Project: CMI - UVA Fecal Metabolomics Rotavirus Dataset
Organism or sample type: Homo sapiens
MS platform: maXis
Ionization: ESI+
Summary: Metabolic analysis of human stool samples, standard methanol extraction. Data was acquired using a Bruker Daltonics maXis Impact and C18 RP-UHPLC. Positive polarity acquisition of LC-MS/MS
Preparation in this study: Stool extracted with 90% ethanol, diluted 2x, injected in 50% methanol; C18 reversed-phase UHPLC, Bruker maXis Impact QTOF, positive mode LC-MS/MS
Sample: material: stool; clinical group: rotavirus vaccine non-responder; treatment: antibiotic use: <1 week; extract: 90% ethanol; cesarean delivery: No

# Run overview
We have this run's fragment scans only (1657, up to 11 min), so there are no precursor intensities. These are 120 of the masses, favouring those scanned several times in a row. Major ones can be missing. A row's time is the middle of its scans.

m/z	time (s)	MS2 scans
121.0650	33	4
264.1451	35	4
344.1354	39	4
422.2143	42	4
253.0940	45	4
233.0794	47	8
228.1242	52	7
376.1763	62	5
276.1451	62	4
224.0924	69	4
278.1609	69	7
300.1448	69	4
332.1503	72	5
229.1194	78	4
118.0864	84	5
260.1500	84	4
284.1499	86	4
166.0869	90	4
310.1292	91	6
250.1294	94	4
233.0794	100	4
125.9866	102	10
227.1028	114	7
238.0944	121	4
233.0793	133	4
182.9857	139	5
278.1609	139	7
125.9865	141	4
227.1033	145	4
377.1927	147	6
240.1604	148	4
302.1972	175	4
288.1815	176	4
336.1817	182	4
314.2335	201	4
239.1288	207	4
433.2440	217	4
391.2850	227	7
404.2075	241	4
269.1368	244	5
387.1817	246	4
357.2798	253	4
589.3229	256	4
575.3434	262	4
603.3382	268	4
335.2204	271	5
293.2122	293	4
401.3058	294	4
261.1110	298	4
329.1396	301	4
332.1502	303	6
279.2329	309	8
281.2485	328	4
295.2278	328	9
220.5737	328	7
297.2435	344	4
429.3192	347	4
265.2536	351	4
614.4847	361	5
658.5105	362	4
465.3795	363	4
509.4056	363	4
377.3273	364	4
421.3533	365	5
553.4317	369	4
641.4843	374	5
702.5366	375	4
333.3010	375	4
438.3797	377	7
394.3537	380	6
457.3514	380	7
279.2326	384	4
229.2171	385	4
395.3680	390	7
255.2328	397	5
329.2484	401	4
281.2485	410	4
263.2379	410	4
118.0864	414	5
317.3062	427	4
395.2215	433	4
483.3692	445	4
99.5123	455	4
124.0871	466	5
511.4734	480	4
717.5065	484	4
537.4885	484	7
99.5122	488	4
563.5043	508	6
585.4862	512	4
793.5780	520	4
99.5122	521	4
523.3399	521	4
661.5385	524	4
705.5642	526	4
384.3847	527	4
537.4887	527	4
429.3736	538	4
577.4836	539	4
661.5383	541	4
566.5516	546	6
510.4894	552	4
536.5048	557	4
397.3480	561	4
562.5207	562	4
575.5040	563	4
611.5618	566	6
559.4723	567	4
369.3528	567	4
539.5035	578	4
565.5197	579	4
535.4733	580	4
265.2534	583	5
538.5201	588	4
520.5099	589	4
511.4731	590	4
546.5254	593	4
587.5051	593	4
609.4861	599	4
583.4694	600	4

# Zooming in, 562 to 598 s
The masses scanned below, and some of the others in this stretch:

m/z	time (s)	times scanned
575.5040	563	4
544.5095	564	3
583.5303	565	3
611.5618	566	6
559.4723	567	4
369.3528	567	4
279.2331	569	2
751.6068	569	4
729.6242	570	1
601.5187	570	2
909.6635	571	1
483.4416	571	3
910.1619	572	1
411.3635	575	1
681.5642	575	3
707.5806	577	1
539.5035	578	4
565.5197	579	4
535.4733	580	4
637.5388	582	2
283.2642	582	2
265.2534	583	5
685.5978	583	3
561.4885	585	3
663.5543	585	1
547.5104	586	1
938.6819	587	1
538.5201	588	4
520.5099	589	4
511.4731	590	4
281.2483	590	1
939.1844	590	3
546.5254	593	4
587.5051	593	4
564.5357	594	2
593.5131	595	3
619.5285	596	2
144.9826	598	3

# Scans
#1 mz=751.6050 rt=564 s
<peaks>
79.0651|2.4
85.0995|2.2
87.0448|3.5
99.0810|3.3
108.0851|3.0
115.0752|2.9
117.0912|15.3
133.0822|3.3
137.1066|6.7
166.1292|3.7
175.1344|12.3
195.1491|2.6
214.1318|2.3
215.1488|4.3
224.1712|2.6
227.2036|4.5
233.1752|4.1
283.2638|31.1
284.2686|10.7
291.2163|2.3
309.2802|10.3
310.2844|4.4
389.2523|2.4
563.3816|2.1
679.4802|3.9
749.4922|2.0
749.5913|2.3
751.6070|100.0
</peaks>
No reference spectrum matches. No formula scored well. Low-mass fragments fit 117.0912 C6H13O2+, 99.0810 C6H11O+, 87.0448 C4H7O2+.

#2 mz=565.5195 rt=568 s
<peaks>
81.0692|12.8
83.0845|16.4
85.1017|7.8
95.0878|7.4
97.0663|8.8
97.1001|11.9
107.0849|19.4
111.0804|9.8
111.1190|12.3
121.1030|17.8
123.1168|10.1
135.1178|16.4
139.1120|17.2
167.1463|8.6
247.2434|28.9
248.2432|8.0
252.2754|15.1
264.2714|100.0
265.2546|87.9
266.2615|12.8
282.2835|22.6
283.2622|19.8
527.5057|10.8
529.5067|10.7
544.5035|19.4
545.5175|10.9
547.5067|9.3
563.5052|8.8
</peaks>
The ion is C36H69O4+.

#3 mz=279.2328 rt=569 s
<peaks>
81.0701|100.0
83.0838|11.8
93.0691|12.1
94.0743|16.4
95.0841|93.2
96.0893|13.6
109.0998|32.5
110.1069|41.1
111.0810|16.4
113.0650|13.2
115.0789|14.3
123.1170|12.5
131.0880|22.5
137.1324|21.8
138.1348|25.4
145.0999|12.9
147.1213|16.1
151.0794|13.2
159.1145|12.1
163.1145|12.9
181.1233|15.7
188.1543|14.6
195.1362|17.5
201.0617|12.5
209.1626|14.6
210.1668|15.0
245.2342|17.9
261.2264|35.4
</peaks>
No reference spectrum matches. No formula scored well. Low-mass fragments fit 137.1324 C10H17+, 123.1170 C9H15+, 111.0810 C7H11O+, 81.0701 C6H9+.

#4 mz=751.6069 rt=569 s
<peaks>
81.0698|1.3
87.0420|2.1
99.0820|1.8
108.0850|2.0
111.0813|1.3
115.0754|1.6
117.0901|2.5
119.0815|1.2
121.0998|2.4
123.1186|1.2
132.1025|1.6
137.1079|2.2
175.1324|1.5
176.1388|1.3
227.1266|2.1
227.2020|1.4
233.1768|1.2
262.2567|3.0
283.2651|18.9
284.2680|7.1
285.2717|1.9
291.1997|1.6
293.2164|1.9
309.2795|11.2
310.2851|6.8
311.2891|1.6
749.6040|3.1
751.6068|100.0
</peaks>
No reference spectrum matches. No formula scored well. Low-mass fragments fit 137.1079 C8H13N2+, 132.1025 C6H14NO2+, 119.0815 C4H11N2O2+, 115.0754 C6H11O2+, 111.0813 C7H11O+, 81.0698 C6H9+.

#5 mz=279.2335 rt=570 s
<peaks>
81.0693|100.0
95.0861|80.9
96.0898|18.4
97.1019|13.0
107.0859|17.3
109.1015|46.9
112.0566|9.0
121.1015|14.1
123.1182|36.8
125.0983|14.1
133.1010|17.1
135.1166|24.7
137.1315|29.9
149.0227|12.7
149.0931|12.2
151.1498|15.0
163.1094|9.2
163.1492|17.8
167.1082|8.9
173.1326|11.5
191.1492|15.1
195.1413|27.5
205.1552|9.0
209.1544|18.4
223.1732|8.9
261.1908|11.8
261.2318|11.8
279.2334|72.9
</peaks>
Probably FA 18:3, C18H30O2, as [M+H]+. Estimated probability 0.77.
Annotated peaks:
  81.0693 C6H9+ (loss of C12H22O2)
  95.0861 C7H11+ (loss of C11H20O2)
  97.1019 C7H13+ (loss of C11H18O2)
  107.0859 C8H11+ (loss of C10H20O2)
  109.1015 C8H13+ (loss of C10H18O2)
  121.1015 C9H13+ (loss of C9H18O2)
  133.1010 C10H13+ (loss of C8H18O2)
  135.1166 C10H15+ (loss of C8H16O2)
  163.1492 C12H19+ (loss of C6H12O2)
  209.1544 C13H21O2+ (loss of C5H10)
  279.2334 C18H31O2+ precursor

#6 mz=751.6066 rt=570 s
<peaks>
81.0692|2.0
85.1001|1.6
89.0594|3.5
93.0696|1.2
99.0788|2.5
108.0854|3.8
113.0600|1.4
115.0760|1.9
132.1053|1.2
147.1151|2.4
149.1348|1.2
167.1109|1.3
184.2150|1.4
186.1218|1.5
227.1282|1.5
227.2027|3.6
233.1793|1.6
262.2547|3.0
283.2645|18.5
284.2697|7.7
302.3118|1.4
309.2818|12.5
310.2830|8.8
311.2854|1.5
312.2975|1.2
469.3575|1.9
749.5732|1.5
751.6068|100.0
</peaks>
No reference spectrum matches. No formula scored well. Low-mass fragments fit 115.0760 C6H11O2+, 113.0600 C6H9O2+, 93.0696 C7H9+, 89.0594 C4H9O2+.

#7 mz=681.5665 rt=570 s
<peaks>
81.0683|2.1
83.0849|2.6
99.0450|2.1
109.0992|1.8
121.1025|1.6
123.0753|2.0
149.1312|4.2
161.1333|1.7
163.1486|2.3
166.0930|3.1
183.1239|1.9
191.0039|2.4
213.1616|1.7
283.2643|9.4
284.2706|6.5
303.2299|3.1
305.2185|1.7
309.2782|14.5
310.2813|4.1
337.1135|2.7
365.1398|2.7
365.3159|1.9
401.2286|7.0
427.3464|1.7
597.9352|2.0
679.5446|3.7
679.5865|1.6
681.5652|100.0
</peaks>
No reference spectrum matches. No formula scored well. Low-mass fragments fit 163.1486 C12H19+, 161.1333 C12H17+, 99.0450 C5H7O2+, 83.0849 C6H11+.

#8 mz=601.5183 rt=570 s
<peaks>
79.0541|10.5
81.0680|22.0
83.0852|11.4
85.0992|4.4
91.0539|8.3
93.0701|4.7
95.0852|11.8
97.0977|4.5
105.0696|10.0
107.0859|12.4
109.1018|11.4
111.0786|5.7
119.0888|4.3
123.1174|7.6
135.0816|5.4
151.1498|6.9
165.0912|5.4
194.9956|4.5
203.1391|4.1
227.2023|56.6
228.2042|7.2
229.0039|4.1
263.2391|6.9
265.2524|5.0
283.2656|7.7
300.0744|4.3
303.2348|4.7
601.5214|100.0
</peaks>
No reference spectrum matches. No formula scored well. Low-mass fragments fit 123.1174 C9H15+, 109.1018 C8H13+, 107.0859 C8H11+, 105.0696 C8H9+, 95.0852 C7H11+, 93.0701 C7H9+, 91.0539 C7H7+, 83.0852 C6H11+, 79.0541 C6H7+.

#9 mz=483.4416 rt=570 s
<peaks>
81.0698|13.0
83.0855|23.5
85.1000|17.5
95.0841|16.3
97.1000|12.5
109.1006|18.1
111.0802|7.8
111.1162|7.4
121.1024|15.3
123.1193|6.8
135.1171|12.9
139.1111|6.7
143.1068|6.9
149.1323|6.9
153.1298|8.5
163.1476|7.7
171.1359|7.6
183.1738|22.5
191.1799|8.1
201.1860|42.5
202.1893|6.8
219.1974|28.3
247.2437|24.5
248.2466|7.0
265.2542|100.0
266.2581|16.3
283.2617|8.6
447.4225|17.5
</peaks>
[M+H]+ of C30H58O4; a weak lead is 12-dodecanoyloxyoctadecanoic acid, CCCCCCCCCCCC(=O)OC(CCCCCC)CCCCCCCCCCC(=O)O or something close to it. Estimated probability 0.52. Class: Fatty Acyls.
Annotated peaks:
  81.0698 C6H9+
  83.0855 C6H11+
  109.1006 C8H13+
  111.0802 C7H11O+
  111.1162 C8H15+
  135.1171 C10H15+
  139.1111 C9H15O+
  143.1068 C8H15O2+
  149.1323 C11H17+
  163.1476 C12H19+
  183.1738 C12H23O+
  191.1799 C14H23+
  201.1860 C12H25O2+
  265.2542 C18H33O+
  447.4225 C30H55O2+ (loss of 2 H2O)
Candidates for C30H58O4 [M+H]+, with the chance of each:
  FAHFA 30:0, CCCCCCCCCCCC(=O)OC(CCCCCCCCC)CCCCCCCC(=O)O, p=0.10
  12-dodecanoyloxyoctadecanoic acid, CCCCCCCCCCCC(=O)OC(CCCCCC)CCCCCCCCCCC(=O)O, p=0.10
  10-dodecanoyloxyoctadecanoic acid, CCCCCCCCCCCC(=O)OC(CCCCCCCC)CCCCCCCCC(=O)O, p=0.04
  not listed, p=0.76

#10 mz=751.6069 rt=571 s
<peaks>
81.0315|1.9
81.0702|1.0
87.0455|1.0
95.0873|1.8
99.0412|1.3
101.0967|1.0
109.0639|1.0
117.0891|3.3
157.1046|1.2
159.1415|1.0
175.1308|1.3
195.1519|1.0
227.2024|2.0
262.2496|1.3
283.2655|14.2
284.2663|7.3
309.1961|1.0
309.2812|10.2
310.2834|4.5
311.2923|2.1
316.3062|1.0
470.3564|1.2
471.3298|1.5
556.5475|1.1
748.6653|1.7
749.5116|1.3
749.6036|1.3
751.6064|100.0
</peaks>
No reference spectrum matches. No formula scored well. Low-mass fragments fit 101.0967 C6H13O+, 81.0702 C6H9+.

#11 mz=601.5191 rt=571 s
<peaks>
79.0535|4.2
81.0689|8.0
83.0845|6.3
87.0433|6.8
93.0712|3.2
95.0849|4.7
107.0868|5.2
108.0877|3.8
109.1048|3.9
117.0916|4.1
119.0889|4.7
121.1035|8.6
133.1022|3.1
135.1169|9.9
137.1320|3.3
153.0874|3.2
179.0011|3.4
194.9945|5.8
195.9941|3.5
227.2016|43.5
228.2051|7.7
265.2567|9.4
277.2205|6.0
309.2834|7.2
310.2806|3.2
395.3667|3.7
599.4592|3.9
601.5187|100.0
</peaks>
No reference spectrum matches. Candidate ion formulas, none certain: C39H69O4+, score 0.13. Low-mass fragments fit 137.1320 C10H17+, 135.1169 C10H15+, 117.0916 C6H13O2+, 95.0849 C7H11+.

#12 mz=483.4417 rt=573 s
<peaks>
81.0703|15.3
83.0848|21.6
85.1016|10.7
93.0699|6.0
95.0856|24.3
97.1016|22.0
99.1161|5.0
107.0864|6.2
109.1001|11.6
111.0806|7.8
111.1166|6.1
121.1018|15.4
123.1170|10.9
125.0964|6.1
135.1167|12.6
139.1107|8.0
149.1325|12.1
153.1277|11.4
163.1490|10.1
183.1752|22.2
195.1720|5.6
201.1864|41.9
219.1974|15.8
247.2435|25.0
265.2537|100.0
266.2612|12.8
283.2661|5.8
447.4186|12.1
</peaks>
[M+H]+ of C30H58O4; a weak lead is 12-dodecanoyloxyoctadecanoic acid, CCCCCCCCCCCC(=O)OC(CCCCCC)CCCCCCCCCCC(=O)O or something close to it. Estimated probability 0.52.
Annotated peaks:
  81.0703 C6H9+
  83.0848 C6H11+
  85.1016 C6H13+
  93.0699 C7H9+
  95.0856 C7H11+
  97.1016 C7H13+
  99.1161 C7H15+
  107.0864 C8H11+
  111.0806 C7H11O+
  111.1166 C8H15+
  121.1018 C9H13+
  123.1170 C9H15+
  125.0964 C8H13O+
  135.1167 C10H15+
  149.1325 C11H17+
  153.1277 C10H17O+
  163.1490 C12H19+
  183.1752 C12H23O+
  247.2435 C18H31+
  265.2537 C18H33O+
  447.4186 C30H55O2+ (loss of 2 H2O)
Candidates for C30H58O4 [M+H]+, with the chance of each:
  FAHFA 30:0, CCCCCCCCCCCC(=O)OC(CCCCCCCCC)CCCCCCCC(=O)O, p=0.10
  12-dodecanoyloxyoctadecanoic acid, CCCCCCCCCCCC(=O)OC(CCCCCC)CCCCCCCCCCC(=O)O, p=0.10
  10-dodecanoyloxyoctadecanoic acid, CCCCCCCCCCCC(=O)OC(CCCCCCCC)CCCCCCCCC(=O)O, p=0.04
  not listed, p=0.76

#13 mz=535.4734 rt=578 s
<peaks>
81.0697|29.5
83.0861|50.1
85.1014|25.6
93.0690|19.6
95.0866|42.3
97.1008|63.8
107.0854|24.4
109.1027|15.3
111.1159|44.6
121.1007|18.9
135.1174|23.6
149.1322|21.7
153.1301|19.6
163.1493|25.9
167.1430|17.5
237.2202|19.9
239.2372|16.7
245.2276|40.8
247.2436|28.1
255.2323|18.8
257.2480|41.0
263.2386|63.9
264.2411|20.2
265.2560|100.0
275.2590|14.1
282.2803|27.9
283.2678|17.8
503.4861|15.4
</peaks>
Tentative composition C34H63O4+. Estimated probability 0.76.
Annotated peaks:
  81.0697 C6H9+
  83.0861 C6H11+
  85.1014 C6H13+
  95.0866 C7H11+
  97.1008 C7H13+
  107.0854 C8H11+
  121.1007 C9H13+
  135.1174 C10H15+
  149.1322 C11H17+
  163.1493 C12H19+
  167.1430 C11H19O+
  239.2372 C16H31O+
  245.2276 C18H29+
  247.2436 C18H31+
  255.2323 C16H31O2+
  257.2480 C16H33O2+
  263.2386 C18H31O+
  275.2590 C16H35O3+

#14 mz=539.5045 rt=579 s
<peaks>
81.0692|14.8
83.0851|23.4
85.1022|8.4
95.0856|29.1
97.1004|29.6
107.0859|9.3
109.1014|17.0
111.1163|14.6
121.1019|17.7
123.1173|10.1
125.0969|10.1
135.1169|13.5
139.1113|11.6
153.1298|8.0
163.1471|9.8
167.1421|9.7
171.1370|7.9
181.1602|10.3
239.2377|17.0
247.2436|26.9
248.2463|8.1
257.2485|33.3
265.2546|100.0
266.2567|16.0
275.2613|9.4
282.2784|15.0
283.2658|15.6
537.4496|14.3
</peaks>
The ion is C34H67O4+. Estimated probability 1.00.
Annotated peaks:
  81.0692 C6H9+
  83.0851 C6H11+
  85.1022 C6H13+
  95.0856 C7H11+
  97.1004 C7H13+
  107.0859 C8H11+
  109.1014 C8H13+
  111.1163 C8H15+
  121.1019 C9H13+
  123.1173 C9H15+
  125.0969 C8H13O+
  135.1169 C10H15+
  139.1113 C9H15O+
  239.2377 C16H31O+
  247.2436 C18H31+
  257.2485 C16H33O2+

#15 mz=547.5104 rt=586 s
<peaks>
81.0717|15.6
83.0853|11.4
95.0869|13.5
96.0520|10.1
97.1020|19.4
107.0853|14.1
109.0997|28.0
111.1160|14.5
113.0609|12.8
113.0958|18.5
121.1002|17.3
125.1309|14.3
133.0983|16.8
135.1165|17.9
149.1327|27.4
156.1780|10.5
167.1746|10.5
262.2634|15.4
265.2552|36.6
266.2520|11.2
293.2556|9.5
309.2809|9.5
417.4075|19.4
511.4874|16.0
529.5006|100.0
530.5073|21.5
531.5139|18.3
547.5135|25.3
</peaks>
Tentative composition C36H67O3+. Estimated probability 0.82.
Annotated peaks:
  83.0853 C6H11+
  97.1020 C7H13+
  107.0853 C8H11+
  113.0609 C6H9O2+
  113.0958 C7H13O+
  135.1165 C10H15+
  149.1327 C11H17+
  309.2809 C20H37O2+
  511.4874 C36H63O+ (loss of 2 H2O)
  529.5006 C36H65O2+ (loss of H2O)
  530.5073 C36H66O2+•
  547.5135 C36H67O3+ precursor

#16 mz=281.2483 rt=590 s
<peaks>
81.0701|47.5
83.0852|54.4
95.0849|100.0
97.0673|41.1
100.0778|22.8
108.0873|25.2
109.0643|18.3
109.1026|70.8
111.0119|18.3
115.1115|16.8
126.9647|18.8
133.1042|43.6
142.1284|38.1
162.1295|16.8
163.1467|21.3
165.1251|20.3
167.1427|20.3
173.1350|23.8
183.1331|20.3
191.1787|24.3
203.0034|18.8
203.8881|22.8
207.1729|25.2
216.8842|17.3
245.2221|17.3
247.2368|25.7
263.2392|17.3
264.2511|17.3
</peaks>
The ion is C18H33O2+. Some main peaks are unassigned, so the spectrum may be mixed.

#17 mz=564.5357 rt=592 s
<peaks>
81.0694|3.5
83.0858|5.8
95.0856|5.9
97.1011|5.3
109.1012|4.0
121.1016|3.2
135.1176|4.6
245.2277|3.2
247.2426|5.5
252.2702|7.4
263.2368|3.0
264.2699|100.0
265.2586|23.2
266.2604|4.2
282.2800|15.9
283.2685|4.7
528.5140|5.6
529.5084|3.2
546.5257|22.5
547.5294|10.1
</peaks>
Level 3: Cer 18:1;O2/18:1 | C36H69NO3 | [M+H]+.
Annotated peaks:
  83.0858 C6H11+
  95.0856 C7H11+
  97.1011 C7H13+
  109.1012 C8H13+
  135.1176 C10H15+
  247.2426 C18H31+
  252.2702 C17H34N+
  264.2699 C18H34N+
  282.2800 C18H36NO+
  528.5140 C36H66NO+ (loss of 2 H2O)
  546.5257 C36H68NO2+ (loss of H2O)

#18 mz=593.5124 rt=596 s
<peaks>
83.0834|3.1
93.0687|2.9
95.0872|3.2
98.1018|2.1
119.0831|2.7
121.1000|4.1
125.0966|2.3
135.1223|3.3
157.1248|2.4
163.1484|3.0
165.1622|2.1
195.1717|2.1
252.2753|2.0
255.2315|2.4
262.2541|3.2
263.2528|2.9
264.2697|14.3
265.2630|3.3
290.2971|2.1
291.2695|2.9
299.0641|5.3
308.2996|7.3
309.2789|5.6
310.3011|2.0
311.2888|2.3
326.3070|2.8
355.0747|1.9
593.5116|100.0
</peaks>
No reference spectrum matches. No formula scored well. Low-mass fragments fit 163.1484 C12H19+, 125.0966 C8H13O+.

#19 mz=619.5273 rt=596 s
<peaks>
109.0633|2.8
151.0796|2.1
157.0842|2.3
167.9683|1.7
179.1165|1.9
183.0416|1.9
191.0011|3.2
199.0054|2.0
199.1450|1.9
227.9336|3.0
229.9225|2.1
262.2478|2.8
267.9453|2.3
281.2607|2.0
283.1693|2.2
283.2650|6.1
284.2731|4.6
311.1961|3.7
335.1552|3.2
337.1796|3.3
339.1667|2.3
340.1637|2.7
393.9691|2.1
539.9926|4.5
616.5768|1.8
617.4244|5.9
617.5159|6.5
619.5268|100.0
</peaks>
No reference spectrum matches. No formula scored well.

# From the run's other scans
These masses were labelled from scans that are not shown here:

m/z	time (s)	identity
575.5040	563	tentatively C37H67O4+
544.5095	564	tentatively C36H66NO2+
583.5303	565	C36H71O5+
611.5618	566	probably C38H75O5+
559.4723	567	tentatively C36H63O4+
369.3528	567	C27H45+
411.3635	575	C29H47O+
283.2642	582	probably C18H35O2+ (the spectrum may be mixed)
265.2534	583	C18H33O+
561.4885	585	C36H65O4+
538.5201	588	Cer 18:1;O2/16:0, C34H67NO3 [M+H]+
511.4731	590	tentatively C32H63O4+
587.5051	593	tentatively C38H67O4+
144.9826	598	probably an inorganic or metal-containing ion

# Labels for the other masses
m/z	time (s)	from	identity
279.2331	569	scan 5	likely FA 18:3, C18H30O2 [M+H]+
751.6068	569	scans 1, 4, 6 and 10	no label
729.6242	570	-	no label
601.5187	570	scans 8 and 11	no label
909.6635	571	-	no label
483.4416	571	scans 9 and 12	tentatively 12-dodecanoyloxyoctadecanoic acid or an isomer, C30H58O4 [M+H]+
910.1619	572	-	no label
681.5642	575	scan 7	no label
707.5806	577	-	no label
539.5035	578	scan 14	C34H67O4+
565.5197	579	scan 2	probably C36H69O4+
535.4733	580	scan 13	tentatively C34H63O4+
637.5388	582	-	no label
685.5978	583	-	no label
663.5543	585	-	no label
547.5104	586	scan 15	tentatively C36H67O3+
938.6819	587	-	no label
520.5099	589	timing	probably [M+H-H2O]+ of the molecule that gives 538.5201 (Cer 18:1;O2/16:0)
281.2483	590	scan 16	probably C18H33O2+ (the spectrum may be mixed)
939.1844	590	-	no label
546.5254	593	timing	probably [M+H-H2O]+ of the molecule that gives 564.5357 (Cer 18:1;O2/18:1)
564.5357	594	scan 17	Cer 18:1;O2/18:1, C36H69NO3 [M+H]+
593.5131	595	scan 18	no label
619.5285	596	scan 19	no label

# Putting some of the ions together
- At 588 s, 2 masses probably come from one molecule, Cer 18:1;O2/16:0 (C34H67NO3): 538.5201 [M+H]+ and 520.5099 [M+H-H2O]+.
- At 594 s, 2 masses probably come from one molecule, Cer 18:1;O2/18:1 (C36H69NO3): 564.5357 [M+H]+ and 546.5254 [M+H-H2O]+.